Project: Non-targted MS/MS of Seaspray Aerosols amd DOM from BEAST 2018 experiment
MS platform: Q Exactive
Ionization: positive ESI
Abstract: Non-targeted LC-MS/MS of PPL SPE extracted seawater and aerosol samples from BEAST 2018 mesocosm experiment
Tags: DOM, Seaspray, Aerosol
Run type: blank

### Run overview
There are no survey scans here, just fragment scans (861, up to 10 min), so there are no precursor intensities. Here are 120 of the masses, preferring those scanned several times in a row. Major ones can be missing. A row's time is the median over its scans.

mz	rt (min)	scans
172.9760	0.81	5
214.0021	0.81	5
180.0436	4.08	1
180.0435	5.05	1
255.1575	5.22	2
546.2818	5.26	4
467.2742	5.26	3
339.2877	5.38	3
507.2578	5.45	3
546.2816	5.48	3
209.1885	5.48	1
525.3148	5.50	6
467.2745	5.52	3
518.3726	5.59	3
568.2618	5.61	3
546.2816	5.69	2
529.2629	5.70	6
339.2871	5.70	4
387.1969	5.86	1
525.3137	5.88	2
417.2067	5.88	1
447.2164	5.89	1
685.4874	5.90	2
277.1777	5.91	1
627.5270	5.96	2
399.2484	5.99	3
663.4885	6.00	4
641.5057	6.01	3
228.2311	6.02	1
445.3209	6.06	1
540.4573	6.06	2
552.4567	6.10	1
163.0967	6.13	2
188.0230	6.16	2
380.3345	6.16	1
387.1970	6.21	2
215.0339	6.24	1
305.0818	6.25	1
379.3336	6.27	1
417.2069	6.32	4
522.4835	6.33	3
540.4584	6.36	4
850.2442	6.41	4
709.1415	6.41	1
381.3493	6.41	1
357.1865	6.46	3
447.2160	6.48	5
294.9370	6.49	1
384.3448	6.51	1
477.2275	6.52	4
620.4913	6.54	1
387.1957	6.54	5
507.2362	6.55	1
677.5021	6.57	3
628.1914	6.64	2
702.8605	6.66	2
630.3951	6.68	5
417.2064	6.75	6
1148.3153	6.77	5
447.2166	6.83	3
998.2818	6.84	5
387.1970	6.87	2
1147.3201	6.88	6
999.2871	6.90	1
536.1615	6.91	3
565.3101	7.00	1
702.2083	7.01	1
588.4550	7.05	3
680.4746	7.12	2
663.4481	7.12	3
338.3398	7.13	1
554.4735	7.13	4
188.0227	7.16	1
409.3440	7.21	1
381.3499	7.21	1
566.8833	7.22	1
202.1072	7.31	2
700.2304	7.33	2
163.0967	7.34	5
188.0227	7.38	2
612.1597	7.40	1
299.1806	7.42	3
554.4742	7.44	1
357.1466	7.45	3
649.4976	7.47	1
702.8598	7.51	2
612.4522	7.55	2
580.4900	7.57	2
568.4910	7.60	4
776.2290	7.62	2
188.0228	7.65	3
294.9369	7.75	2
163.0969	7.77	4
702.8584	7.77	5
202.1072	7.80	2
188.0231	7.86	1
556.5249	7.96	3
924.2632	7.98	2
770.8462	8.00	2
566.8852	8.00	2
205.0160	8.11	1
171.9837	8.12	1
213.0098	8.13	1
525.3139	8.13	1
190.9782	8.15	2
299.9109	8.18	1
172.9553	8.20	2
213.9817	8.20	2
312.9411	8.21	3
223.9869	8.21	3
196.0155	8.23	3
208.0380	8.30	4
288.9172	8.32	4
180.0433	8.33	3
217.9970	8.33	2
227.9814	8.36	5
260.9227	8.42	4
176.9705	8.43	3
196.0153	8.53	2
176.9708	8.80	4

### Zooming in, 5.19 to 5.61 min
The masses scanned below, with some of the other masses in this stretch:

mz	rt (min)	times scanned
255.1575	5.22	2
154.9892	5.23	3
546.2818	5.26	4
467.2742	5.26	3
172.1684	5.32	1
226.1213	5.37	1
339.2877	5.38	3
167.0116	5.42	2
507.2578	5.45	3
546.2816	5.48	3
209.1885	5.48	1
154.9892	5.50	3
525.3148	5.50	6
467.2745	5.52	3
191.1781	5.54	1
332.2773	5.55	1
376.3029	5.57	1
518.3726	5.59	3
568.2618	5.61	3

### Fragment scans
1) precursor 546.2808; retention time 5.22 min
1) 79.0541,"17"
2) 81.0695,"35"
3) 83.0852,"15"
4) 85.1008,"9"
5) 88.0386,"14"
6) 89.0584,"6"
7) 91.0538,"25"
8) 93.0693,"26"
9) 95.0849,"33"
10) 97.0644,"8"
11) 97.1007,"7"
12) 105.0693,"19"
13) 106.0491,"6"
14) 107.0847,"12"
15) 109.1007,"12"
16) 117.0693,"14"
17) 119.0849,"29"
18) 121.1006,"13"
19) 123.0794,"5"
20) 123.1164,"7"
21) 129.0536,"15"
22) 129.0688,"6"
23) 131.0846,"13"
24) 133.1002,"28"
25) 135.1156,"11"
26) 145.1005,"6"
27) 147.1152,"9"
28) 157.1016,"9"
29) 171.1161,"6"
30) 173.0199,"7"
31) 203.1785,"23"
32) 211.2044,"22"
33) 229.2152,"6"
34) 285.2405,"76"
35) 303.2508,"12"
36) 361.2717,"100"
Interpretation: Likely the lipid LPS 20:4 (C26H44NO9P, [M+H]+). This scan alone may not settle the call. Estimated probability 0.85.
Peak assignments: 361.2717 = C23H37O3+; 303.2508 = C17H35O4+; 285.2405 = C17H33O3+; 229.2152 = C14H29O2+; 211.2044 = C14H27O+; 203.1785 = C15H23+; 173.0199 = C3H10O6P+; 171.1161 = C13H15+; 147.1152 = C11H15+; 145.1005 = C11H13+; 135.1156 = C10H15+; 133.1002 = C10H13+; 131.0846 = C10H11+; 129.0688 = C10H9+; 129.0536 = C6H9O3+; 123.1164 = C9H15+; 123.0794 = C8H11O+; 121.1006 = C9H13+; 119.0849 = C9H11+; 117.0693 = C9H9+; 109.1007 = C8H13+; 107.0847 = C8H11+; 106.0491 = C3H8NO3+; 105.0693 = C8H9+; 97.1007 = C7H13+; 97.0644 = C6H9O+; 95.0849 = C7H11+; 93.0693 = C7H9+; 91.0538 = C7H7+; 89.0584 = C4H9O2+; 88.0386 = C3H6NO2+; 85.1008 = C6H13+; 83.0852 = C6H11+; 81.0695 = C6H9+; 79.0541 = C6H7+

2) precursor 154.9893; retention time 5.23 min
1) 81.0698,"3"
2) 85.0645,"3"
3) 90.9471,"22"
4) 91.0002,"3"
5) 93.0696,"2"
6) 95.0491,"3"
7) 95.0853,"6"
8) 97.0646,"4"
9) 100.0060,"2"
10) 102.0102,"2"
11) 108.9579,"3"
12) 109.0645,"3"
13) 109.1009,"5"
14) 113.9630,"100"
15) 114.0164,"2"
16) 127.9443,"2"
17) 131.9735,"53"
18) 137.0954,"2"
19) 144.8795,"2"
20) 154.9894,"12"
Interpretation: Reads as iron adduct ion (FeC4H7N2O+). Estimated probability 0.92.

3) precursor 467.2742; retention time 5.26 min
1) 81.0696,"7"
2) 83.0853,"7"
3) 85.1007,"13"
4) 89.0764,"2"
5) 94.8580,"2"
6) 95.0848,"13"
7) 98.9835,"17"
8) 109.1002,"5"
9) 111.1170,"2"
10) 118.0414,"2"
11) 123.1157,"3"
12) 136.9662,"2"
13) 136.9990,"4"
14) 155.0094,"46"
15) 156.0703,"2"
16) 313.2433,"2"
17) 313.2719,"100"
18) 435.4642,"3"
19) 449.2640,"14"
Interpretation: Ion formula probably C22H44O8P+. Estimated probability 0.68.
Peak assignments: 449.2640 = C22H42O7P+ (loss of H2O); 313.2719 = C19H37O3+; 155.0094 = C3H8O5P+; 109.1002 = C8H13+; 98.9835 = H4O4P+; 95.0848 = C7H11+; 85.1007 = C6H13+; 83.0853 = C6H11+; 81.0696 = C6H9+

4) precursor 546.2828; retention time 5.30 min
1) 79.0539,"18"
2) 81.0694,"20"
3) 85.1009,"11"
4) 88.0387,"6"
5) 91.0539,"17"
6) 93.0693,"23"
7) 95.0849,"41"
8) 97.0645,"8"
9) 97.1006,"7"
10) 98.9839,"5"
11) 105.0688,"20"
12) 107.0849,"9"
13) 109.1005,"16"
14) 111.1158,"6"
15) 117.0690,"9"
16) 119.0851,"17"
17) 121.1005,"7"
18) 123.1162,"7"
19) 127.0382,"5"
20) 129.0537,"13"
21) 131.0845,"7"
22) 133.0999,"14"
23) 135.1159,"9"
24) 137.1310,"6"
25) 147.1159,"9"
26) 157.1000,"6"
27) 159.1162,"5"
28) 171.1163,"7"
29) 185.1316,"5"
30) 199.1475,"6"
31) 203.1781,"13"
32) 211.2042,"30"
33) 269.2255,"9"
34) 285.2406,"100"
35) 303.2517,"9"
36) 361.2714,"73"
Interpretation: Ion formula probably C26H45NO9P+. This scan alone may not settle the call. Estimated probability 0.86.
Peak assignments: 361.2714 = C23H37O3+; 303.2517 = C17H35O4+; 285.2406 = C17H33O3+; 269.2255 = C20H29+; 211.2042 = C14H27O+; 203.1781 = C15H23+; 199.1475 = C15H19+; 185.1316 = C14H17+; 171.1163 = C13H15+; 159.1162 = C12H15+; 157.1000 = C12H13+; 147.1159 = C11H15+; 137.1310 = C10H17+; 135.1159 = C10H15+; 133.0999 = C10H13+; 131.0845 = C10H11+; 129.0537 = C6H9O3+; 127.0382 = C6H7O3+; 123.1162 = C9H15+; 121.1005 = C9H13+; 119.0851 = C9H11+; 117.0690 = C9H9+; 111.1158 = C8H15+; 109.1005 = C8H13+; 107.0849 = C8H11+; 105.0688 = C8H9+; 98.9839 = H4O4P+; 97.1006 = C7H13+; 97.0645 = C6H9O+; 95.0849 = C7H11+; 93.0693 = C7H9+; 91.0539 = C7H7+; 88.0387 = C3H6NO2+; 85.1009 = C6H13+; 81.0694 = C6H9+; 79.0539 = C6H7+

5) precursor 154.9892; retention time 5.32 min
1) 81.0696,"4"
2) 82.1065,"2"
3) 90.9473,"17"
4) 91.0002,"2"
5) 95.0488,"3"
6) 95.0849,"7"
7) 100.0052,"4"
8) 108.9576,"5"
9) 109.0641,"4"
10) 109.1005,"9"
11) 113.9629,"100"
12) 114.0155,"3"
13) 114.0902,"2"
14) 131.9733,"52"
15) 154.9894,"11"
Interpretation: Reads as iron adduct ion (FeC4H7N2O+). Estimated probability 0.92.

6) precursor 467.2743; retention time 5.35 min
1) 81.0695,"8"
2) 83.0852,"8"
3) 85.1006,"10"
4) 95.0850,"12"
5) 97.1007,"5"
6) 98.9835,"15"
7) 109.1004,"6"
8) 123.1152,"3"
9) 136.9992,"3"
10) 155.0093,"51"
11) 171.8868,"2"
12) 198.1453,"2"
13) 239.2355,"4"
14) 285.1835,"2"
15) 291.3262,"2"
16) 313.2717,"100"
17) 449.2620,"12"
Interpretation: Ion formula probably C22H44O8P+. Estimated probability 0.68.
Peak assignments: 449.2620 = C22H42O7P+ (loss of H2O); 313.2717 = C19H37O3+; 155.0093 = C3H8O5P+; 109.1004 = C8H13+; 98.9835 = H4O4P+; 97.1007 = C7H13+; 95.0850 = C7H11+; 85.1006 = C6H13+; 83.0852 = C6H11+; 81.0695 = C6H9+

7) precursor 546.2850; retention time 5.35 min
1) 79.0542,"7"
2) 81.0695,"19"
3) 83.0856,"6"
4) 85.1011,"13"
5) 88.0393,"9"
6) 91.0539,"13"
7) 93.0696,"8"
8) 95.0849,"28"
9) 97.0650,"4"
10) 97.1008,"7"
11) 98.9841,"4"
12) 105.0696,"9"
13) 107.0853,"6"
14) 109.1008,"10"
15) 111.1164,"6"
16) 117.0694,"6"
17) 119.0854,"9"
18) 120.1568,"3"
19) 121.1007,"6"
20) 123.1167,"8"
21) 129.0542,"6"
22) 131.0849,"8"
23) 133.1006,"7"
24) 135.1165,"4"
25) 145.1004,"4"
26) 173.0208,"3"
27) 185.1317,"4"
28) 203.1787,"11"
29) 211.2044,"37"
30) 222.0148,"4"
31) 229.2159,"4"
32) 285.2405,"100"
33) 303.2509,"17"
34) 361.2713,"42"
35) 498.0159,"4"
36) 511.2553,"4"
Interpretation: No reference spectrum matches. Tentative formulas, best first: C26H44NO11+, score 0.19; C30H44NO6S+, score 0.08.

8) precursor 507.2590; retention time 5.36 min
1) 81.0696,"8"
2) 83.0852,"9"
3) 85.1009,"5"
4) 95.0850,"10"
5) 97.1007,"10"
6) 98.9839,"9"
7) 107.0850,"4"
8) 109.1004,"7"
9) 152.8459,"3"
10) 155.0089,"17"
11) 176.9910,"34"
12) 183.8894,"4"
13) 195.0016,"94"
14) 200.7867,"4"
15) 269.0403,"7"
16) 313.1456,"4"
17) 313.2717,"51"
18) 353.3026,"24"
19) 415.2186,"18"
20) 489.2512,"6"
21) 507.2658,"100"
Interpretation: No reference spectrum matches. Formula: undetermined.

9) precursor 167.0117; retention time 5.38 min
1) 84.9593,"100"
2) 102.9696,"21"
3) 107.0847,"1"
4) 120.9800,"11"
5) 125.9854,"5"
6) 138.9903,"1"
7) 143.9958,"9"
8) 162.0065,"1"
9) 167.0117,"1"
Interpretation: Likely inorganic or metal-containing ion. Estimated probability 0.80.

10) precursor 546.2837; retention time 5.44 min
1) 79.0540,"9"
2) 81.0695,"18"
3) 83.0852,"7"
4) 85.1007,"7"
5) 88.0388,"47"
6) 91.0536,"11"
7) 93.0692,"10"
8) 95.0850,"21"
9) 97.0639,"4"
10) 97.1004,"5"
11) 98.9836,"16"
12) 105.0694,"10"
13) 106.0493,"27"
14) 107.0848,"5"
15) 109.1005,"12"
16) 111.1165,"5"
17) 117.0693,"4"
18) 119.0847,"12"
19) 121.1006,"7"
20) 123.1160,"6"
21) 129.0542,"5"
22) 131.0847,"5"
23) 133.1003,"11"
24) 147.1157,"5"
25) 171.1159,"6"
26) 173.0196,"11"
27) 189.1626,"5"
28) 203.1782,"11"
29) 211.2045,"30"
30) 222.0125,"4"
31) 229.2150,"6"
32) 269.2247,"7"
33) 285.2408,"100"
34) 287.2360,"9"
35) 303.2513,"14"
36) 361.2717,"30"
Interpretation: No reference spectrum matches. Tentative formulas, best first: C33H40NO6+, score 0.11; C24H45NNaO11+, score 0.10.

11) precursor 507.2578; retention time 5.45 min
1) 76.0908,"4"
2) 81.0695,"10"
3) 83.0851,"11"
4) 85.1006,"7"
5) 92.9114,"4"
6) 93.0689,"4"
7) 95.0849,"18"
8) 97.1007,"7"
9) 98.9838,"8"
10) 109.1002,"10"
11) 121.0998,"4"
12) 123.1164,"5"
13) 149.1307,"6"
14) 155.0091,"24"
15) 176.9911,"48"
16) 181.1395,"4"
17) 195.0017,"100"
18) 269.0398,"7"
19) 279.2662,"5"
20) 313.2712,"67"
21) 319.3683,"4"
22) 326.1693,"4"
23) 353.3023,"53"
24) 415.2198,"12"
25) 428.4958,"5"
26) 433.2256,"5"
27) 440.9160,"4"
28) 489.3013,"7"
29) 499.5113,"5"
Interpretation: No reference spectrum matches. Formula: undetermined.

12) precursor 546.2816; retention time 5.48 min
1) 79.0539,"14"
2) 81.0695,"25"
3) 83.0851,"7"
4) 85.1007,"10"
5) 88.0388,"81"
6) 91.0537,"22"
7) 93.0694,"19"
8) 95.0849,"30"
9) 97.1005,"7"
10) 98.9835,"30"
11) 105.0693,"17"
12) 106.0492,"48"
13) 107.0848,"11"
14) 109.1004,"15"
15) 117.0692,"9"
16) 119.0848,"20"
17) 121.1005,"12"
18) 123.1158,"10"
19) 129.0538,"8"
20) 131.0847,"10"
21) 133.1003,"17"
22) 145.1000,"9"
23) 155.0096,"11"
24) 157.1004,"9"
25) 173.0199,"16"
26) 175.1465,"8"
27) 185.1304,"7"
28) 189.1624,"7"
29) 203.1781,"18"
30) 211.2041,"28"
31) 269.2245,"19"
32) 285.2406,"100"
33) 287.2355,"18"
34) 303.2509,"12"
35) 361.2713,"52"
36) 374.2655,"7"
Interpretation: Likely the lipid LPS 20:4 (C26H44NO9P, [M+H]+). This scan alone may not settle the call. Estimated probability 0.74.
Peak assignments: 374.2655 = C23H36NO3+; 361.2713 = C23H37O3+; 303.2509 = C17H35O4+; 287.2355 = C20H31O+; 285.2406 = C17H33O3+; 269.2245 = C20H29+; 211.2041 = C14H27O+; 203.1781 = C15H23+; 189.1624 = C14H21+; 185.1304 = C14H17+; 175.1465 = C13H19+; 173.0199 = C3H10O6P+; 157.1004 = C12H13+; 155.0096 = C3H8O5P+; 145.1000 = C11H13+; 133.1003 = C10H13+; 131.0847 = C10H11+; 129.0538 = C6H9O3+; 123.1158 = C9H15+; 121.1005 = C9H13+; 119.0848 = C9H11+; 117.0692 = C9H9+; 109.1004 = C8H13+; 107.0848 = C8H11+; 106.0492 = C3H8NO3+; 105.0693 = C8H9+; 98.9835 = H4O4P+; 97.1005 = C7H13+; 95.0849 = C7H11+; 93.0694 = C7H9+; 91.0537 = C7H7+; 88.0388 = C3H6NO2+; 85.1007 = C6H13+; 83.0851 = C6H11+; 81.0695 = C6H9+; 79.0539 = C6H7+

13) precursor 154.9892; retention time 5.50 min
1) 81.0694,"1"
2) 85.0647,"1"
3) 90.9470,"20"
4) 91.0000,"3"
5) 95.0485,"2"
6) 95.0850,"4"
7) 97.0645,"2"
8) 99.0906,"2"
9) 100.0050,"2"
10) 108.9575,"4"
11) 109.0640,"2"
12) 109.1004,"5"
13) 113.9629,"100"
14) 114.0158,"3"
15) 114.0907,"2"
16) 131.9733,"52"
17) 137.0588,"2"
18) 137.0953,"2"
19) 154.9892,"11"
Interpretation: Reads as iron adduct ion (FeC4H7N2O+). Estimated probability 0.92.

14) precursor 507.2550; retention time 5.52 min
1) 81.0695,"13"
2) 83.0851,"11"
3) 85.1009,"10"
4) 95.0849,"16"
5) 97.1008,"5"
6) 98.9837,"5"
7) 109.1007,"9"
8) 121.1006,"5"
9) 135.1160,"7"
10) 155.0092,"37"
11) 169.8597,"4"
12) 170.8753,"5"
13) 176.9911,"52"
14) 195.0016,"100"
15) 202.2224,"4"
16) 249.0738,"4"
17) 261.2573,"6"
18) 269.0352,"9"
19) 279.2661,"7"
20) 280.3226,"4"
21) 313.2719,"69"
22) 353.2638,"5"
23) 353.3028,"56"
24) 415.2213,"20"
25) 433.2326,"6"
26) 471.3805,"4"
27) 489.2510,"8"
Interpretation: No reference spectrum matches. Formula: undetermined.

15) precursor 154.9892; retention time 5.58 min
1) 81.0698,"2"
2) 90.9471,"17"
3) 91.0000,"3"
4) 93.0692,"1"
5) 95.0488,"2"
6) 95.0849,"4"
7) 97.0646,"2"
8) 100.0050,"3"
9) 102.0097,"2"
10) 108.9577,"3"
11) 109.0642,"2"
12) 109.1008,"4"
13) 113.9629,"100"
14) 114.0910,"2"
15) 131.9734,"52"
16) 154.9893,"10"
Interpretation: Reads as iron adduct ion (FeC4H7N2O+). Estimated probability 0.92.

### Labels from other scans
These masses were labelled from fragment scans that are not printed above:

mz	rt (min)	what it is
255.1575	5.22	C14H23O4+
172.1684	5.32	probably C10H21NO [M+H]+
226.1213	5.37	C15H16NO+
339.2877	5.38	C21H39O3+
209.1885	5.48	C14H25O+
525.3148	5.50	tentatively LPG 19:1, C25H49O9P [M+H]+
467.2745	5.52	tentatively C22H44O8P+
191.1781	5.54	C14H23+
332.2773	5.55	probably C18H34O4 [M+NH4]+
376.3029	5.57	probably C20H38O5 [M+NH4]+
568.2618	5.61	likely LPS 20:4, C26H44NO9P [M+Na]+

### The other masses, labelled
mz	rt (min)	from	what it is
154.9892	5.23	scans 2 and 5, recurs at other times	probably an iron adduct ion (perhaps background, or a peak's tail)
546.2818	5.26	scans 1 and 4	likely LPS 20:4, C26H44NO9P [M+H]+
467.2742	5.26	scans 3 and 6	tentatively C22H44O8P+
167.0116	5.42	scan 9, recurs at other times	probably an inorganic or metal-containing ion (perhaps background, or a peak's tail)
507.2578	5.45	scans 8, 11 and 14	not assigned
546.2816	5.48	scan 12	likely LPS 20:4, C26H44NO9P [M+H]+
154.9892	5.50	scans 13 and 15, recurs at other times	probably an iron adduct ion (perhaps background, or a peak's tail)
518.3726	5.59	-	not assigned